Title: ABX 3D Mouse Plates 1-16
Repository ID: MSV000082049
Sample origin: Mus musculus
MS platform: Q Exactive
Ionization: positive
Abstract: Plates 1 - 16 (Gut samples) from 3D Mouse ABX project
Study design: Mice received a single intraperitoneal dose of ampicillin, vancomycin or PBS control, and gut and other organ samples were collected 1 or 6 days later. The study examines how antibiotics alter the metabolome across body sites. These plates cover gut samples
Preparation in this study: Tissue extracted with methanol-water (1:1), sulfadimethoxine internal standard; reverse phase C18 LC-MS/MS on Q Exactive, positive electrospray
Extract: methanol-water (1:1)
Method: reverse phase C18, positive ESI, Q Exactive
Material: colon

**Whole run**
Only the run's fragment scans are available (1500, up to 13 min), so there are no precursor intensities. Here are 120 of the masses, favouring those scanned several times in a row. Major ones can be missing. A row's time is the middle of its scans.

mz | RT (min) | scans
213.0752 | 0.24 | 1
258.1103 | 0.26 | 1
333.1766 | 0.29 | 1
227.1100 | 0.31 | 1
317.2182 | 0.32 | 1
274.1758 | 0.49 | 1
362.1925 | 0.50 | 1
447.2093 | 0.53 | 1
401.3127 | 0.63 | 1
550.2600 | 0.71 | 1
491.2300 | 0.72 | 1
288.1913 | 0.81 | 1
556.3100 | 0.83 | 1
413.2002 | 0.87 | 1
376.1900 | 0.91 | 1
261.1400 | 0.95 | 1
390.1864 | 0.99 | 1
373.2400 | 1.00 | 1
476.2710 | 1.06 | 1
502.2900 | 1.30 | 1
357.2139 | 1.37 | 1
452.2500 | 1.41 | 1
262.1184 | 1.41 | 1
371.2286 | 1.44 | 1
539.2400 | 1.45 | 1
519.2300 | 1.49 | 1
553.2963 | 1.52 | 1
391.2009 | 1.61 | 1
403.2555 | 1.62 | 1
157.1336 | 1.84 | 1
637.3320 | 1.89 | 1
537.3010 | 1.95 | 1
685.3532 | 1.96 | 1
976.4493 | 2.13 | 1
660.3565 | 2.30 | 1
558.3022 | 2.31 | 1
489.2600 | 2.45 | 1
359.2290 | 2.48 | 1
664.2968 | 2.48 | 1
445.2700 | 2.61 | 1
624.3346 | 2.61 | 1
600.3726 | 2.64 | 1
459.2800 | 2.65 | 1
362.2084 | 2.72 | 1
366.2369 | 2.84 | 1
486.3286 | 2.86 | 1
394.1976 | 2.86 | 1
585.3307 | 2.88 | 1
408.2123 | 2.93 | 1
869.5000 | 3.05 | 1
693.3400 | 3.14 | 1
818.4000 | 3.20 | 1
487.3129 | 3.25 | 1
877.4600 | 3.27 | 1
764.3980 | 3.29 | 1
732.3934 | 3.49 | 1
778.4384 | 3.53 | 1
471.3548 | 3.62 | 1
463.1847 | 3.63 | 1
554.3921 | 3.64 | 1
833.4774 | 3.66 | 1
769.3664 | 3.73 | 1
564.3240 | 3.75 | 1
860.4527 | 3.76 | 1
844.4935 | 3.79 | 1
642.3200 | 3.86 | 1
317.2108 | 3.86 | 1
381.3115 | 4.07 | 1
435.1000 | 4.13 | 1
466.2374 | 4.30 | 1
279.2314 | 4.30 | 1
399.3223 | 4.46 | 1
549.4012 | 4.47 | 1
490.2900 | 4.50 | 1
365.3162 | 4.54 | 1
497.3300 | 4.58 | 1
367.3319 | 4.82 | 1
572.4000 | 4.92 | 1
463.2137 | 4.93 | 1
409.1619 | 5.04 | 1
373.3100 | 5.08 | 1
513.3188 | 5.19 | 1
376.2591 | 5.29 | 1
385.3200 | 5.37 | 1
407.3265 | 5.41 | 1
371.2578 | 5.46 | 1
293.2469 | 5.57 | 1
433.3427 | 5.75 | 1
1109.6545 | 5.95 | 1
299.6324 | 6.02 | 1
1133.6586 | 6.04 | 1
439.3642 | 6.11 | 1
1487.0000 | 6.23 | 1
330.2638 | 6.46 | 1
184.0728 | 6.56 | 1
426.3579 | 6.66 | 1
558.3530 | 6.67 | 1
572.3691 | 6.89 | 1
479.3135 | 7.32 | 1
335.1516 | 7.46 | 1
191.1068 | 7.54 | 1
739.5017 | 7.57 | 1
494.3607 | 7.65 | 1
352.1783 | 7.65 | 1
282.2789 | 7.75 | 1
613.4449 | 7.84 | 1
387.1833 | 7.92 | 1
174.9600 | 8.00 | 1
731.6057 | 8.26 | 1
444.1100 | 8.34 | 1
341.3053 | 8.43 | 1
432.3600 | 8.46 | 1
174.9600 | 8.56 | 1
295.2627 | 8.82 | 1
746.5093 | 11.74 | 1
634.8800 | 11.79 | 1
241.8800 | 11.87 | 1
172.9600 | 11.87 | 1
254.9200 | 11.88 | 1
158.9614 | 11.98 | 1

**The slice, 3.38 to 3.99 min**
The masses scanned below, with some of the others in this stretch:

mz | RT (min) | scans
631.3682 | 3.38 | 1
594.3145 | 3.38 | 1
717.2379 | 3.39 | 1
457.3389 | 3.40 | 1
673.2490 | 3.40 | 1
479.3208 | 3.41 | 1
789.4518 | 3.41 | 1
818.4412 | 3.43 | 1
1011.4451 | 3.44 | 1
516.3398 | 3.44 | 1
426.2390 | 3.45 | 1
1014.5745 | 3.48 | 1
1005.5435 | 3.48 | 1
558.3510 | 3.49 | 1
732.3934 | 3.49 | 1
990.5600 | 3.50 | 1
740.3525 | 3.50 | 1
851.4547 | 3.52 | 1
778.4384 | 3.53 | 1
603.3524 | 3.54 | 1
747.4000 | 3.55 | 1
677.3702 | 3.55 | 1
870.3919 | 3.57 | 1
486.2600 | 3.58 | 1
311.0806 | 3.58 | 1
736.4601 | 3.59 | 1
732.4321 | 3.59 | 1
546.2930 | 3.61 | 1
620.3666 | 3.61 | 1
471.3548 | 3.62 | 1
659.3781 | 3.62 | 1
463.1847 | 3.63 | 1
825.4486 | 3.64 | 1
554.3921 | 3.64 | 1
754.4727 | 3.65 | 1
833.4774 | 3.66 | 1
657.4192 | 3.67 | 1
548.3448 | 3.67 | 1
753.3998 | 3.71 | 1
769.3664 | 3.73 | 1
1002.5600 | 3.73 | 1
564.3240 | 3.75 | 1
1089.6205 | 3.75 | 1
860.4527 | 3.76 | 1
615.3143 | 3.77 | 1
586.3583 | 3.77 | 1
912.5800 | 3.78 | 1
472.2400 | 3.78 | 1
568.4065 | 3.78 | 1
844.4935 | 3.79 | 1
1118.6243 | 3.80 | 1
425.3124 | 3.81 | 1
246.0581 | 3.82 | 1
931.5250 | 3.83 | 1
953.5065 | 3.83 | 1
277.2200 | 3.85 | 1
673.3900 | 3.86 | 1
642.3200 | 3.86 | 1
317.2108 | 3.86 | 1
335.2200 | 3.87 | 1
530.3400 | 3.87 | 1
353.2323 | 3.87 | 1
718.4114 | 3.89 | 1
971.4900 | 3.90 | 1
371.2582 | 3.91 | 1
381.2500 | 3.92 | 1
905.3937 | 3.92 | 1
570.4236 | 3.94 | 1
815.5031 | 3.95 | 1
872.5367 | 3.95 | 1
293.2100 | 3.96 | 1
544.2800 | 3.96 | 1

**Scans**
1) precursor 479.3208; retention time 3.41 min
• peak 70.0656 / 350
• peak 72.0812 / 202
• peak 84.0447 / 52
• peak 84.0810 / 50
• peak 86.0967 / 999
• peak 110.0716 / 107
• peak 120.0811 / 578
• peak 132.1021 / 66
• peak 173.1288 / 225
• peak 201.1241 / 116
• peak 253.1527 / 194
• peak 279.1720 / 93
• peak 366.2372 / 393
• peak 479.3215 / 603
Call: Ion formula probably C23H44N4NaO5+. Estimated probability 0.51.
Assigned peaks:
- 70.0656 C4H8N+
- 72.0812 C4H10N+
- 84.0447 C4H6NO+
- 84.0810 C5H10N+
- 86.0967 C5H12N+
- 110.0716 C5H8N3+
- 120.0811 C8H10N+
- 132.1021 C6H14NO2+
- 173.1288 C8H17N2O2+
- 201.1241 C9H17N2O3+
- 253.1527 C11H22N2NaO3+
- 279.1720 C15H23N2O3+
- 366.2372 C17H33N3NaO4+
- 479.3215 C23H44N4NaO5+ (precursor)

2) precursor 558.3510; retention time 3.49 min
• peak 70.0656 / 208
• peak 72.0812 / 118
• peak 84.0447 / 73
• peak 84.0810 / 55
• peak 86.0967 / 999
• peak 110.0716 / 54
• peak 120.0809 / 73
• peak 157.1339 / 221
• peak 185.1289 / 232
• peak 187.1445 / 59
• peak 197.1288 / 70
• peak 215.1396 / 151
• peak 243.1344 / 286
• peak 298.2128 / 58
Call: The ion is C26H48N5O8+. Estimated probability 1.00.
Assigned peaks:
- 70.0656 C4H8N+
- 72.0812 C4H10N+
- 84.0447 C4H6NO+
- 84.0810 C5H10N+
- 86.0967 C5H12N+
- 110.0716 C5H8N3+
- 120.0809 C8H10N+
- 157.1339 C8H17N2O+
- 185.1289 C9H17N2O2+
- 187.1445 C9H19N2O2+
- 197.1288 C10H17N2O2+
- 215.1396 C10H19N2O3+
- 243.1344 C11H19N2O4+
- 298.2128 C15H28N3O3+

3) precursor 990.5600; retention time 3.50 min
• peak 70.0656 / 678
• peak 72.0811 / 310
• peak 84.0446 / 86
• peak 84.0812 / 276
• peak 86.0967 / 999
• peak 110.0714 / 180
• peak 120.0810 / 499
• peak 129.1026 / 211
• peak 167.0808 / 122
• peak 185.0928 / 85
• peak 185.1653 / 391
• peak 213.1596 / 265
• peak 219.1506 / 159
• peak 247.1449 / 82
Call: Low-mass fragments fit 120.0810 C8H10N+, 110.0714 C5H8N3+, 86.0967 C5H12N+, 84.0812 C5H10N+, 84.0446 C4H6NO+, 72.0811 C4H10N+, 70.0656 C4H8N+. Possible markers: 120.0810 (phenylalanine immonium), 110.0714 (histidine immonium), 86.0967 (leucine or isoleucine immonium). Formula: undetermined. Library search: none.

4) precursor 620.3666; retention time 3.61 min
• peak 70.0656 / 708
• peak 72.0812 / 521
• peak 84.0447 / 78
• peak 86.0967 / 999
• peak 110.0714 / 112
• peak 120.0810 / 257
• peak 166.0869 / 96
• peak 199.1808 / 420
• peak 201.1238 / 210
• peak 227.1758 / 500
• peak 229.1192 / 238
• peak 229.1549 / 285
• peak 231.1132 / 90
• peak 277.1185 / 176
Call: The ion is C31H50N5O8+. Estimated probability 0.92.
Assigned peaks:
- 70.0656 C4H8N+
- 72.0812 C4H10N+
- 84.0447 C4H6NO+
- 86.0967 C5H12N+
- 110.0714 C5H8N3+
- 120.0810 C8H10N+
- 166.0869 C9H12NO2+
- 199.1808 C11H23N2O+
- 201.1238 C9H17N2O3+
- 227.1758 C12H23N2O2+
- 229.1192 C10H17N2O4+
- 229.1549 C11H21N2O3+
- 231.1132 C13H15N2O2+
- 277.1185 C14H17N2O4+

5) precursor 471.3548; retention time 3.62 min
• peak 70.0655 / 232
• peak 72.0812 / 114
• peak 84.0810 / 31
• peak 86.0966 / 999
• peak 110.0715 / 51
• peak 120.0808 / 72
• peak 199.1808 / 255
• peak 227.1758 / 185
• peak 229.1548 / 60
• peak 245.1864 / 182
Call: The ion is C24H47N4O5+. Estimated probability 0.99.
Assigned peaks:
- 70.0655 C4H8N+
- 72.0812 C4H10N+
- 86.0966 C5H12N+
- 110.0715 C5H8N3+
- 120.0808 C8H10N+
- 199.1808 C11H23N2O+
- 227.1758 C12H23N2O2+
- 229.1548 C11H21N2O3+
- 245.1864 C12H25N2O3+

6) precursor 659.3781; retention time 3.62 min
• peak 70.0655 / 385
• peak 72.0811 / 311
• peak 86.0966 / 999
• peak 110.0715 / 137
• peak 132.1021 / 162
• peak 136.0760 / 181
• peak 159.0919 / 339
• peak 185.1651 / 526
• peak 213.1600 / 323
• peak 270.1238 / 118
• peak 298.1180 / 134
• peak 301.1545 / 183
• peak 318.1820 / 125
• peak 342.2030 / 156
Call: Ion C33H51N6O8+, likely [M+H]+ of C33H50N6O8; structure open. Estimated probability 0.98.
Assigned peaks:
- 70.0655 C4H8N+
- 72.0811 C4H10N+
- 86.0966 C5H12N+
- 110.0715 C5H8N3+
- 132.1021 C6H14NO2+
- 136.0760 C8H10NO+
- 159.0919 C10H11N2+
- 185.1651 C10H21N2O+
- 213.1600 C11H21N2O2+
- 270.1238 C15H16N3O2+
- 298.1180 C16H16N3O3+
- 301.1545 C17H21N2O3+
- 318.1820 C17H24N3O3+
- 342.2030 C16H28N3O5+

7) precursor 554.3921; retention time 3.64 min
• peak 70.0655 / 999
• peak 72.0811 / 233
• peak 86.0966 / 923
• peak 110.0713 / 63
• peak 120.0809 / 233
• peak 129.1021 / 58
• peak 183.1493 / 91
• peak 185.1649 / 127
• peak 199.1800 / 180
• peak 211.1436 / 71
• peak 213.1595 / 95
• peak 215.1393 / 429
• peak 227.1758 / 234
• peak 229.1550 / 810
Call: Ion C28H52N5O6+, likely [M+H]+ of C28H51N5O6; structure open. Estimated probability 0.97.
Assigned peaks:
- 70.0655 C4H8N+
- 72.0811 C4H10N+
- 86.0966 C5H12N+
- 110.0713 C5H8N3+
- 120.0809 C8H10N+
- 183.1493 C10H19N2O+
- 185.1649 C10H21N2O+
- 199.1800 C11H23N2O+
- 211.1436 C11H19N2O2+
- 213.1595 C11H21N2O2+
- 215.1393 C10H19N2O3+
- 227.1758 C12H23N2O2+
- 229.1550 C11H21N2O3+

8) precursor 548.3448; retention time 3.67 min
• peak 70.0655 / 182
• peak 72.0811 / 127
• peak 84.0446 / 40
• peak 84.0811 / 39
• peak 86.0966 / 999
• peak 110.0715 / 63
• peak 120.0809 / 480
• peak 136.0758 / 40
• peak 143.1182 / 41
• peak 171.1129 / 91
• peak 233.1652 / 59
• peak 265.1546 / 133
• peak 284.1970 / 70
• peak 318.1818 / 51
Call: Ion C28H46N5O6+, likely [M+H]+ of C28H45N5O6; structure open. Estimated probability 0.99.
Assigned peaks:
- 70.0655 C4H8N+
- 72.0811 C4H10N+
- 86.0966 C5H12N+
- 110.0715 C5H8N3+
- 120.0809 C8H10N+
- 136.0758 C8H10NO+
- 143.1182 C7H15N2O+
- 171.1129 C8H15N2O2+
- 233.1652 C14H21N2O+
- 265.1546 C14H21N2O3+
- 284.1970 C14H26N3O3+
- 318.1818 C17H24N3O3+

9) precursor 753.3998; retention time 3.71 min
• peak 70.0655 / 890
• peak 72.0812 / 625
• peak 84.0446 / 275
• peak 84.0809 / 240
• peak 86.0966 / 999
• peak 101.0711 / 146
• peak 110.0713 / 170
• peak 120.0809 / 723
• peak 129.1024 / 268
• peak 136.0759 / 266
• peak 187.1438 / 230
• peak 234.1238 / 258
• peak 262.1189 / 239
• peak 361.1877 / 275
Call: Low-mass fragments fit 136.0759 C8H10NO+, 120.0809 C8H10N+, 110.0713 C5H8N3+, 101.0711 C4H9N2O+, 86.0966 C5H12N+, 84.0809 C5H10N+, 84.0446 C4H6NO+, 72.0812 C4H10N+, 70.0655 C4H8N+. Possible markers: 136.0759 (tyrosine immonium), 120.0809 (phenylalanine immonium), 110.0713 (histidine immonium). Formula: undetermined. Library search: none.

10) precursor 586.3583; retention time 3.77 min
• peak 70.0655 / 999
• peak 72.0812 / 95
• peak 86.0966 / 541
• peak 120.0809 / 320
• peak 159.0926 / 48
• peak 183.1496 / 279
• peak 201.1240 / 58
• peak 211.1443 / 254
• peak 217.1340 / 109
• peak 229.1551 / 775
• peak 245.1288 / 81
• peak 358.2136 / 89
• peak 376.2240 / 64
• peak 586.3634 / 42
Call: Ion C31H48N5O6+, likely [M+H]+ of C31H47N5O6; structure open. Estimated probability 0.98.
Assigned peaks:
- 70.0655 C4H8N+
- 72.0812 C4H10N+
- 86.0966 C5H12N+
- 120.0809 C8H10N+
- 159.0926 C10H11N2+
- 183.1496 C10H19N2O+
- 201.1240 C9H17N2O3+
- 211.1443 C11H19N2O2+
- 217.1340 C13H17N2O+
- 229.1551 C11H21N2O3+
- 245.1288 C14H17N2O2+
- 358.2136 C20H28N3O3+
- 376.2240 C20H30N3O4+
- 586.3634 C31H48N5O6+ (precursor)

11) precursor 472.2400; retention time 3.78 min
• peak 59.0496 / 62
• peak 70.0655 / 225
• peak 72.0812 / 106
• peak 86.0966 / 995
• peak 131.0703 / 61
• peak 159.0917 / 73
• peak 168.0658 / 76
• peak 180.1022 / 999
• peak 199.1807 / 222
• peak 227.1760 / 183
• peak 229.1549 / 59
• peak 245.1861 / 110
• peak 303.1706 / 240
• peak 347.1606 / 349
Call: Low-mass fragments fit 168.0658 C8H10NO3+, 159.0917 C10H11N2+, 131.0703 C6H11O3+, 86.0966 C5H12N+, 72.0812 C4H10N+, 70.0655 C4H8N+, 59.0496 C3H7O+. Possible markers: 86.0966 (leucine or isoleucine immonium), 70.0655 (proline immonium). Candidate ion formulas, none certain: C20H34N5O8+ 0.17. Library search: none.

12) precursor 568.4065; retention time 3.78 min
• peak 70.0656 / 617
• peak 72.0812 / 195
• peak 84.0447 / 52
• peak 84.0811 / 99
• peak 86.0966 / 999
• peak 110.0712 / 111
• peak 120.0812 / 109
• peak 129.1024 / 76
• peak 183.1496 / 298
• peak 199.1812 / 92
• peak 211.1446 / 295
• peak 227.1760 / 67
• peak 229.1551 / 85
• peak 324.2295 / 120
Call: Ion C29H54N5O6+, likely [M+H]+ of C29H53N5O6; structure open. This scan alone may not settle the call. Estimated probability 0.89.
Assigned peaks:
- 70.0656 C4H8N+
- 72.0812 C4H10N+
- 84.0447 C4H6NO+
- 84.0811 C5H10N+
- 86.0966 C5H12N+
- 110.0712 C5H8N3+
- 120.0812 C8H10N+
- 183.1496 C10H19N2O+
- 199.1812 C11H23N2O+
- 211.1446 C11H19N2O2+
- 227.1760 C12H23N2O2+
- 229.1551 C11H21N2O3+
- 324.2295 C17H30N3O3+

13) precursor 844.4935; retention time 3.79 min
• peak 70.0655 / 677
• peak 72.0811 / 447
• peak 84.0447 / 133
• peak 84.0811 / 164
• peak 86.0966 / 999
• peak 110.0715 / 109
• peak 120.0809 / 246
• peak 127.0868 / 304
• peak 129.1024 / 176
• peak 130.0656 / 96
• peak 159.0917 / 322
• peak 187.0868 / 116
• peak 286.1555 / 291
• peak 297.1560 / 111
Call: Ion formula probably C41H66N9O10+. This scan alone may not settle the call. Estimated probability 0.89.
Assigned peaks:
- 70.0655 C4H8N+
- 72.0811 C4H10N+
- 84.0447 C4H6NO+
- 84.0811 C5H10N+
- 86.0966 C5H12N+
- 110.0715 C5H8N3+
- 120.0809 C8H10N+
- 127.0868 C6H11N2O+
- 130.0656 C9H8N+
- 159.0917 C10H11N2+
- 187.0868 C11H11N2O+
- 286.1555 C16H20N3O2+

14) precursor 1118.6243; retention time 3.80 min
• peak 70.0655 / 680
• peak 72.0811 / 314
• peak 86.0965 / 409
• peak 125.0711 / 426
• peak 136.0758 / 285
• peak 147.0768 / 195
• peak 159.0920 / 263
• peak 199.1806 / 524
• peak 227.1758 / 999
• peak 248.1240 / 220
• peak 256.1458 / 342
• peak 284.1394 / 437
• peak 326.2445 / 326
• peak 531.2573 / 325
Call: Ion formula probably C56H84N11O13+. Estimated probability 0.77.
Assigned peaks:
- 70.0655 C4H8N+
- 72.0811 C4H10N+
- 86.0965 C5H12N+
- 125.0711 C6H9N2O+
- 136.0758 C8H10NO+
- 147.0768 C5H11N2O3+
- 159.0920 C10H11N2+
- 199.1806 C11H23N2O+
- 227.1758 C12H23N2O2+
- 248.1240 C9H18N3O5+
- 284.1394 C16H18N3O2+
- 326.2445 C17H32N3O3+

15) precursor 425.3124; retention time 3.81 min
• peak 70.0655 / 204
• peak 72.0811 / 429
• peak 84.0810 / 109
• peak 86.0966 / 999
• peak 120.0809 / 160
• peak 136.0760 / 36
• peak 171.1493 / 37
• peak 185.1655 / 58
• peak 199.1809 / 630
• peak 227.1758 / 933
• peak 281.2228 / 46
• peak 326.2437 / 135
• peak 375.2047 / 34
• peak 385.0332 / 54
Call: Ion formula probably C22H41N4O4+. Estimated probability 0.59.
Assigned peaks:
- 70.0655 C4H8N+
- 72.0811 C4H10N+
- 84.0810 C5H10N+
- 86.0966 C5H12N+
- 120.0809 C8H10N+
- 185.1655 C10H21N2O+
- 199.1809 C11H23N2O+
- 227.1758 C12H23N2O2+
- 281.2228 C16H29N2O2+
- 326.2437 C17H32N3O3+ loss of C5H9NO

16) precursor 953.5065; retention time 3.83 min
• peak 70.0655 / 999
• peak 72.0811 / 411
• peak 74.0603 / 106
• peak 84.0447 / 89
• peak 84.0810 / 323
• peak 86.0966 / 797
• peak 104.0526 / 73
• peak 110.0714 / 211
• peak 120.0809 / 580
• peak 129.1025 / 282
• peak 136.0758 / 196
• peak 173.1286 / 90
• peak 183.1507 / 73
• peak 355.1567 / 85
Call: Ion C44H70N10NaO12+, likely [M+Na]+ of C44H70N10O12; structure open. Another ion of the same compound would help confirm this. Estimated probability 0.73.
Assigned peaks:
- 70.0655 C4H8N+
- 72.0811 C4H10N+
- 74.0603 C3H8NO+
- 84.0447 C4H6NO+
- 84.0810 C5H10N+
- 86.0966 C5H12N+
- 110.0714 C5H8N3+
- 120.0809 C8H10N+
- 136.0758 C8H10NO+
- 173.1286 C8H17N2O2+

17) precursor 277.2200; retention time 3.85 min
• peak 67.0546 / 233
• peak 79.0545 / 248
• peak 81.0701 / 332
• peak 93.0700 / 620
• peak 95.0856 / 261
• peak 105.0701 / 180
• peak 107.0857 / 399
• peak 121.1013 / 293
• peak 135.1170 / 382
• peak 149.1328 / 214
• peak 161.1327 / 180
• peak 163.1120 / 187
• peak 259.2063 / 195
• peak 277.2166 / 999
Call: Low-mass fragments fit 67.0546 C5H7+. Formula: undetermined. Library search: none.

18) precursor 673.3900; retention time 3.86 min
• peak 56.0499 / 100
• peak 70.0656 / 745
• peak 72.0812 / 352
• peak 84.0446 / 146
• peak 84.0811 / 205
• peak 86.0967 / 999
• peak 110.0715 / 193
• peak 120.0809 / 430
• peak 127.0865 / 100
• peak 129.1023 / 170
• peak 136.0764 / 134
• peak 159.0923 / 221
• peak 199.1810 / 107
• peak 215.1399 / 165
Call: The ion is C34H53N6O8+. This scan alone may not settle the call. Estimated probability 0.93.
Assigned peaks:
- 56.0499 C3H6N+
- 70.0656 C4H8N+
- 72.0812 C4H10N+
- 84.0446 C4H6NO+
- 84.0811 C5H10N+
- 86.0967 C5H12N+
- 110.0715 C5H8N3+
- 120.0809 C8H10N+
- 127.0865 C6H11N2O+
- 136.0764 C8H10NO+
- 159.0923 C10H11N2+
- 199.1810 C11H23N2O+
- 215.1399 C10H19N2O3+

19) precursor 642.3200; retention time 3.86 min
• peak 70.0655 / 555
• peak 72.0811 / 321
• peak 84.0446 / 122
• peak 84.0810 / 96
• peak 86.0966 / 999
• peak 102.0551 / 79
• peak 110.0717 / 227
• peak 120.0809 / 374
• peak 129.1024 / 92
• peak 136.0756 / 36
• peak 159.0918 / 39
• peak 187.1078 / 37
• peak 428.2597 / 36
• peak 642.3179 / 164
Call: Low-mass fragments fit 120.0809 C8H10N+, 102.0551 C4H8NO2+, 86.0966 C5H12N+, 84.0810 C5H10N+, 84.0446 C4H6NO+, 72.0811 C4H10N+, 70.0655 C4H8N+. Possible markers: 120.0809 (phenylalanine immonium), 86.0966 (leucine or isoleucine immonium), 70.0655 (proline immonium). Formula: undetermined. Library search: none.

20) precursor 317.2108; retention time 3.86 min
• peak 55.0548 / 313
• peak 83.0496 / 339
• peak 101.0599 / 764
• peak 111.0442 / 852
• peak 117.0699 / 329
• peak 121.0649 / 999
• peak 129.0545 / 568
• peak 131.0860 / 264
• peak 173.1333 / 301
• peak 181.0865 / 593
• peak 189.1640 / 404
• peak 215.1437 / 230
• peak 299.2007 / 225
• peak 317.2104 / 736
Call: Losses from the precursor: H2O to 299.2007. Low-mass fragments fit 173.1333 C13H17+, 131.0860 C10H11+, 121.0649 C8H9O+, 117.0699 C9H9+, 111.0442 C6H7O2+, 101.0599 C5H9O2+, 83.0496 C5H7O+, 55.0548 C4H7+. Formula: undetermined. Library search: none.

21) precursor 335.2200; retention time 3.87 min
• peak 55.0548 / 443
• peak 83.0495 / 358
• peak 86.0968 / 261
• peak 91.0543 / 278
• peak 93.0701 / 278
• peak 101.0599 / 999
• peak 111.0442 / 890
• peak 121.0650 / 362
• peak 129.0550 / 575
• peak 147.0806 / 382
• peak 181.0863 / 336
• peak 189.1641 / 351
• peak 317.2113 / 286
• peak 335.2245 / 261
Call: Low-mass fragments fit 129.0550 C6H9O3+, 121.0650 C8H9O+, 111.0442 C6H7O2+, 101.0599 C5H9O2+, 93.0701 C7H9+, 91.0543 C7H7+, 86.0968 C5H12N+, 83.0495 C5H7O+, 55.0548 C4H7+. Possible markers: 91.0543 (benzyl or tropylium), 86.0968 (leucine or isoleucine immonium). Formula: undetermined. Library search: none.

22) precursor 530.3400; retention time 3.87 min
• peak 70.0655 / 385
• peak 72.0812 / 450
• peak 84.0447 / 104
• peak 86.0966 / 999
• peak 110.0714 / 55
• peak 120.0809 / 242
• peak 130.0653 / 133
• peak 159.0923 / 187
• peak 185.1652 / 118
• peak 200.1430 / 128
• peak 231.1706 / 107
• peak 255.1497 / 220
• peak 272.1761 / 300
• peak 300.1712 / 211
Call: Low-mass fragments fit 159.0923 C10H11N2+, 130.0653 C9H8N+, 120.0809 C8H10N+, 110.0714 C5H8N3+, 86.0966 C5H12N+, 84.0447 C4H6NO+, 72.0812 C4H10N+, 70.0655 C4H8N+. Possible markers: 159.0923 (tryptophan immonium), 120.0809 (phenylalanine immonium), 86.0966 (leucine or isoleucine immonium). Formula: undetermined. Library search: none.

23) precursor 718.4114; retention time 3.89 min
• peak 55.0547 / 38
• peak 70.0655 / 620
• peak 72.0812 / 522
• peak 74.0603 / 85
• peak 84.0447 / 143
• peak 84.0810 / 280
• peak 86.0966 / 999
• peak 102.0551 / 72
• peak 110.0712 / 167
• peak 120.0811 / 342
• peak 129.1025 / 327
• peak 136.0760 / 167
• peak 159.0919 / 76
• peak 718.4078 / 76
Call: Low-mass fragments fit 159.0919 C10H11N2+, 136.0760 C8H10NO+, 120.0811 C8H10N+, 110.0712 C5H8N3+, 102.0551 C4H8NO2+, 86.0966 C5H12N+, 84.0810 C5H10N+, 84.0447 C4H6NO+, 74.0603 C3H8NO+, 72.0812 C4H10N+, 70.0655 C4H8N+. Possible markers: 136.0760 (tyrosine immonium), 120.0811 (phenylalanine immonium), 110.0712 (histidine immonium). Formula: undetermined. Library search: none.

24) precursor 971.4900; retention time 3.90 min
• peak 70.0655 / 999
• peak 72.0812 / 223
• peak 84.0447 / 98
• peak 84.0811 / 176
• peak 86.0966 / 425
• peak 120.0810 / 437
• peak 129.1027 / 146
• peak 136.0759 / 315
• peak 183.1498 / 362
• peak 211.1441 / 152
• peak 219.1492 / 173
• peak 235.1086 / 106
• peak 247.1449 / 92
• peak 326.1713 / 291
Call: Ion C50H67N8O12+, likely [M+H]+ of C50H66N8O12; structure open. Estimated probability 0.82.
Assigned peaks:
- 70.0655 C4H8N+
- 72.0812 C4H10N+
- 84.0447 C4H6NO+
- 84.0811 C5H10N+
- 86.0966 C5H12N+
- 120.0810 C8H10N+
- 136.0759 C8H10NO+
- 183.1498 C10H19N2O+
- 211.1441 C11H19N2O2+
- 219.1492 C13H19N2O+
- 235.1086 C12H15N2O3+
- 247.1449 C14H19N2O2+

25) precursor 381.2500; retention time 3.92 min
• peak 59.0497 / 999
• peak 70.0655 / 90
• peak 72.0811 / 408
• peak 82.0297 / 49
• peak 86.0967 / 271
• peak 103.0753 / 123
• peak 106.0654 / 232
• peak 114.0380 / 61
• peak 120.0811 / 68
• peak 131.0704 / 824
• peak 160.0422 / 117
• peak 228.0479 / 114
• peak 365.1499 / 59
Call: Candidate ion formulas, none certain: C19H33N4O4+ 0.62. If right, neutral C19H32N4O4, [M+H]+. Assuming C19H33N4O4+: assigned product ions: 131.0704 C6H11O3+, 120.0811 C8H10N+, 106.0654 C7H8N+, 103.0753 C5H11O2+, 86.0967 C5H12N+, 82.0297 C4H4NO+, 72.0811 C4H10N+, 70.0655 C4H8N+, 59.0497 C3H7O+. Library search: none.

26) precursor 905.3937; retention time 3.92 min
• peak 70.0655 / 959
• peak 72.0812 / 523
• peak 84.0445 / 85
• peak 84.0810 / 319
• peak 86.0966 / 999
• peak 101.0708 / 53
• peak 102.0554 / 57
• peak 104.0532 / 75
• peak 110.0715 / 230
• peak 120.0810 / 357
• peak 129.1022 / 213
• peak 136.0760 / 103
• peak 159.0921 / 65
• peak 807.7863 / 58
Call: Low-mass fragments fit 159.0921 C10H11N2+, 136.0760 C8H10NO+, 120.0810 C8H10N+, 110.0715 C5H8N3+, 102.0554 C4H8NO2+, 101.0708 C4H9N2O+, 86.0966 C5H12N+, 84.0810 C5H10N+, 84.0445 C4H6NO+, 72.0812 C4H10N+, 70.0655 C4H8N+. Possible markers: 120.0810 (phenylalanine immonium), 110.0715 (histidine immonium), 86.0966 (leucine or isoleucine immonium). Formula: undetermined. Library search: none.

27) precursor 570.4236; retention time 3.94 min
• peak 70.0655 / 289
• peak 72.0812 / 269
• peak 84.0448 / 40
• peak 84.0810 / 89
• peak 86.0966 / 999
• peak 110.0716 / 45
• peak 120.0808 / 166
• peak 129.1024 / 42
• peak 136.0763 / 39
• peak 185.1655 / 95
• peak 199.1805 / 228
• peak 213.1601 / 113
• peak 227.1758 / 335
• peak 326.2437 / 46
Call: Ion C29H56N5O6+, likely [M+H]+ of C29H55N5O6; structure open. Estimated probability 0.96.
Assigned peaks:
- 70.0655 C4H8N+
- 72.0812 C4H10N+
- 84.0448 C4H6NO+
- 84.0810 C5H10N+
- 86.0966 C5H12N+
- 110.0716 C5H8N3+
- 120.0808 C8H10N+
- 185.1655 C10H21N2O+
- 199.1805 C11H23N2O+
- 213.1601 C11H21N2O2+
- 227.1758 C12H23N2O2+
- 326.2437 C17H32N3O3+

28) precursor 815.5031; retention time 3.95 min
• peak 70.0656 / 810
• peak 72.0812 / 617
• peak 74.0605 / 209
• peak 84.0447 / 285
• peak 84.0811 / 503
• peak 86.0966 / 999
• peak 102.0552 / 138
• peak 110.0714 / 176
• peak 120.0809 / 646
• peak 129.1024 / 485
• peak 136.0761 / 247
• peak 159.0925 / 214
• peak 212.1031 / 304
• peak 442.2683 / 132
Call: Low-mass fragments fit 159.0925 C10H11N2+, 136.0761 C8H10NO+, 120.0809 C8H10N+, 110.0714 C5H8N3+, 102.0552 C4H8NO2+, 86.0966 C5H12N+, 84.0811 C5H10N+, 84.0447 C4H6NO+, 74.0605 C3H8NO+, 72.0812 C4H10N+, 70.0656 C4H8N+. Possible markers: 159.0925 (tryptophan immonium), 136.0761 (tyrosine immonium), 120.0809 (phenylalanine immonium). Formula: undetermined. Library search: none.

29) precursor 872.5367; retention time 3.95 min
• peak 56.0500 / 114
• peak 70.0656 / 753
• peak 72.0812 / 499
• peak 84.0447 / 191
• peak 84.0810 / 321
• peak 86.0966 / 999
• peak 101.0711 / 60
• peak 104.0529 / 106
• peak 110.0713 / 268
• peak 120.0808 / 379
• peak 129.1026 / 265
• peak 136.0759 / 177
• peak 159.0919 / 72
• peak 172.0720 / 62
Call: Low-mass fragments fit 159.0919 C10H11N2+, 136.0759 C8H10NO+, 120.0808 C8H10N+, 110.0713 C5H8N3+, 101.0711 C4H9N2O+, 86.0966 C5H12N+, 84.0810 C5H10N+, 84.0447 C4H6NO+, 72.0812 C4H10N+, 70.0656 C4H8N+, 56.0500 C3H6N+. Possible markers: 136.0759 (tyrosine immonium), 120.0808 (phenylalanine immonium), 110.0713 (histidine immonium). Formula: undetermined. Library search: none.

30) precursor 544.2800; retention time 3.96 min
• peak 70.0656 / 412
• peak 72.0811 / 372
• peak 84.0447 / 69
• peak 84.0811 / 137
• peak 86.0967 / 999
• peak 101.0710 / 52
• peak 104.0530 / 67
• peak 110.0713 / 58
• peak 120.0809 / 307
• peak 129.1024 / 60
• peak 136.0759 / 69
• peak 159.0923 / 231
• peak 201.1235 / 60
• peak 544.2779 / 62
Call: Low-mass fragments fit 159.0923 C10H11N2+, 136.0759 C8H10NO+, 120.0809 C8H10N+, 110.0713 C5H8N3+, 101.0710 C4H9N2O+, 86.0967 C5H12N+, 84.0811 C5H10N+, 84.0447 C4H6NO+, 72.0811 C4H10N+, 70.0656 C4H8N+. Possible markers: 159.0923 (tryptophan immonium), 120.0809 (phenylalanine immonium), 86.0967 (leucine or isoleucine immonium). Candidate ion formulas, none certain: C32H38N3O5+ 0.14; C24H42N5O7S+ 0.11. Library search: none.

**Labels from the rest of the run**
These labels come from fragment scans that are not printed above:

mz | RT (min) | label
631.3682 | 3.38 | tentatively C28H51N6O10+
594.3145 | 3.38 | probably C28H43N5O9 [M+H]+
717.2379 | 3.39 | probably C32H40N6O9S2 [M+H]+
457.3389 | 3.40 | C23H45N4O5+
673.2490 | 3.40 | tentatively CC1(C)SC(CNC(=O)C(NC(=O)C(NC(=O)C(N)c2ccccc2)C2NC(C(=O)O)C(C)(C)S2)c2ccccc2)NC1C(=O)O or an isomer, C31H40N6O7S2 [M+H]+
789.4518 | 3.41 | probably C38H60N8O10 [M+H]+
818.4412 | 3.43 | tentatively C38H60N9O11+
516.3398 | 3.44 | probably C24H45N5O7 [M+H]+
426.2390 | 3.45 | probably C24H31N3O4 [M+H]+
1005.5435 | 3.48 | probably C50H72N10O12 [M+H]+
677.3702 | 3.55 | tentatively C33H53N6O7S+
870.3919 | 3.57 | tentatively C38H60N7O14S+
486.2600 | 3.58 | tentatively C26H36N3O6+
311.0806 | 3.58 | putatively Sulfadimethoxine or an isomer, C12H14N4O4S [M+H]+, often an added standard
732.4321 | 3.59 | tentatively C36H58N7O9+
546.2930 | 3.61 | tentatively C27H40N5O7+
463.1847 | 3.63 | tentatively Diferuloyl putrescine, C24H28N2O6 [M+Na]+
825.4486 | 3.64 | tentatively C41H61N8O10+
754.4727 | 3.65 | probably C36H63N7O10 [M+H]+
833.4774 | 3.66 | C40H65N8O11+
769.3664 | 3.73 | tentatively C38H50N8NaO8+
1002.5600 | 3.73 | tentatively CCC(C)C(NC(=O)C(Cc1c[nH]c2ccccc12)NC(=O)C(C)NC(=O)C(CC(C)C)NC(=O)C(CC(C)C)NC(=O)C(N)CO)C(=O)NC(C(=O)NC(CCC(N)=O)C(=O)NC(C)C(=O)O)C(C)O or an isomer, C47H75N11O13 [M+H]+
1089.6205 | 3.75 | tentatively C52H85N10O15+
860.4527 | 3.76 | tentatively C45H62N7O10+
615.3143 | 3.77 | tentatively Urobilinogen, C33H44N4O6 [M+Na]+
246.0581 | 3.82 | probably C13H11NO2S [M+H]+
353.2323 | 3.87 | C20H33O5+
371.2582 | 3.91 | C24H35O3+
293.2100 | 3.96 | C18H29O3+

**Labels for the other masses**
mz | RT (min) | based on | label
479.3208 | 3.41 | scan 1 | tentatively C23H44N4NaO5+
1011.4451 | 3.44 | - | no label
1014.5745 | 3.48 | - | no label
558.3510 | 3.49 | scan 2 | C26H48N5O8+
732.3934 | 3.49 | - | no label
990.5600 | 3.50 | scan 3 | no label
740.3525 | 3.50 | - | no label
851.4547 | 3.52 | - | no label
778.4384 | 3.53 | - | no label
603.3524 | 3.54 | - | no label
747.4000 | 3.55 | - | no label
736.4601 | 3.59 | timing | probably [M+H-H2O]+ of the molecule that gives 754.4727 (C36H63N7O10)
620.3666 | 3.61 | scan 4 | C31H50N5O8+
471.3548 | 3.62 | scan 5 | C24H47N4O5+
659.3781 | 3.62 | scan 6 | probably C33H50N6O8 [M+H]+
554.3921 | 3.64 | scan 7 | probably C28H51N5O6 [M+H]+
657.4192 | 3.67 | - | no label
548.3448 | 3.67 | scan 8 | probably C28H45N5O6 [M+H]+
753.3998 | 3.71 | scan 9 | no label
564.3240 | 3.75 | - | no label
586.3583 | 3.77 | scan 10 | probably C31H47N5O6 [M+H]+
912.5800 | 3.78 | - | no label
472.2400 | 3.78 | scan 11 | no label
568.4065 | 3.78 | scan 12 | probably C29H53N5O6 [M+H]+
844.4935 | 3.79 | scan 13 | tentatively C41H66N9O10+
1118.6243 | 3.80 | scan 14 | tentatively C56H84N11O13+
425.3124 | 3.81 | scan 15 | tentatively C22H41N4O4+
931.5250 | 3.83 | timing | probably [M+H]+ of the molecule that gives 953.5065 (C44H70N10O12)
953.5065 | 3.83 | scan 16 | probably C44H70N10O12 [M+Na]+
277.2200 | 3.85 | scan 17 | no label
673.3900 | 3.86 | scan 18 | probably C34H53N6O8+
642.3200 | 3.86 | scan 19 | no label
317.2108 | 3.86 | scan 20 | no label
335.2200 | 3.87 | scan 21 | no label
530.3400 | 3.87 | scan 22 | no label
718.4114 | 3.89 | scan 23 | no label
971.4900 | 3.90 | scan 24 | probably C50H66N8O12 [M+H]+
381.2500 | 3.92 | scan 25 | no label
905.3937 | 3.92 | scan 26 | no label
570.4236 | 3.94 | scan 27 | probably C29H55N5O6 [M+H]+
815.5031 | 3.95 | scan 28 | no label
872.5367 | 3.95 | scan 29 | no label
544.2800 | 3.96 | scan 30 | no label

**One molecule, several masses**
- At 3.65 min, 2 masses probably come from one molecule, C36H63N7O10: 754.4727 [M+H]+ and 736.4601 [M+H-H2O]+.
- At 3.83 min, 2 masses probably come from one molecule, C44H70N10O12: 953.5065 [M+Na]+ and 931.5250 [M+H]+.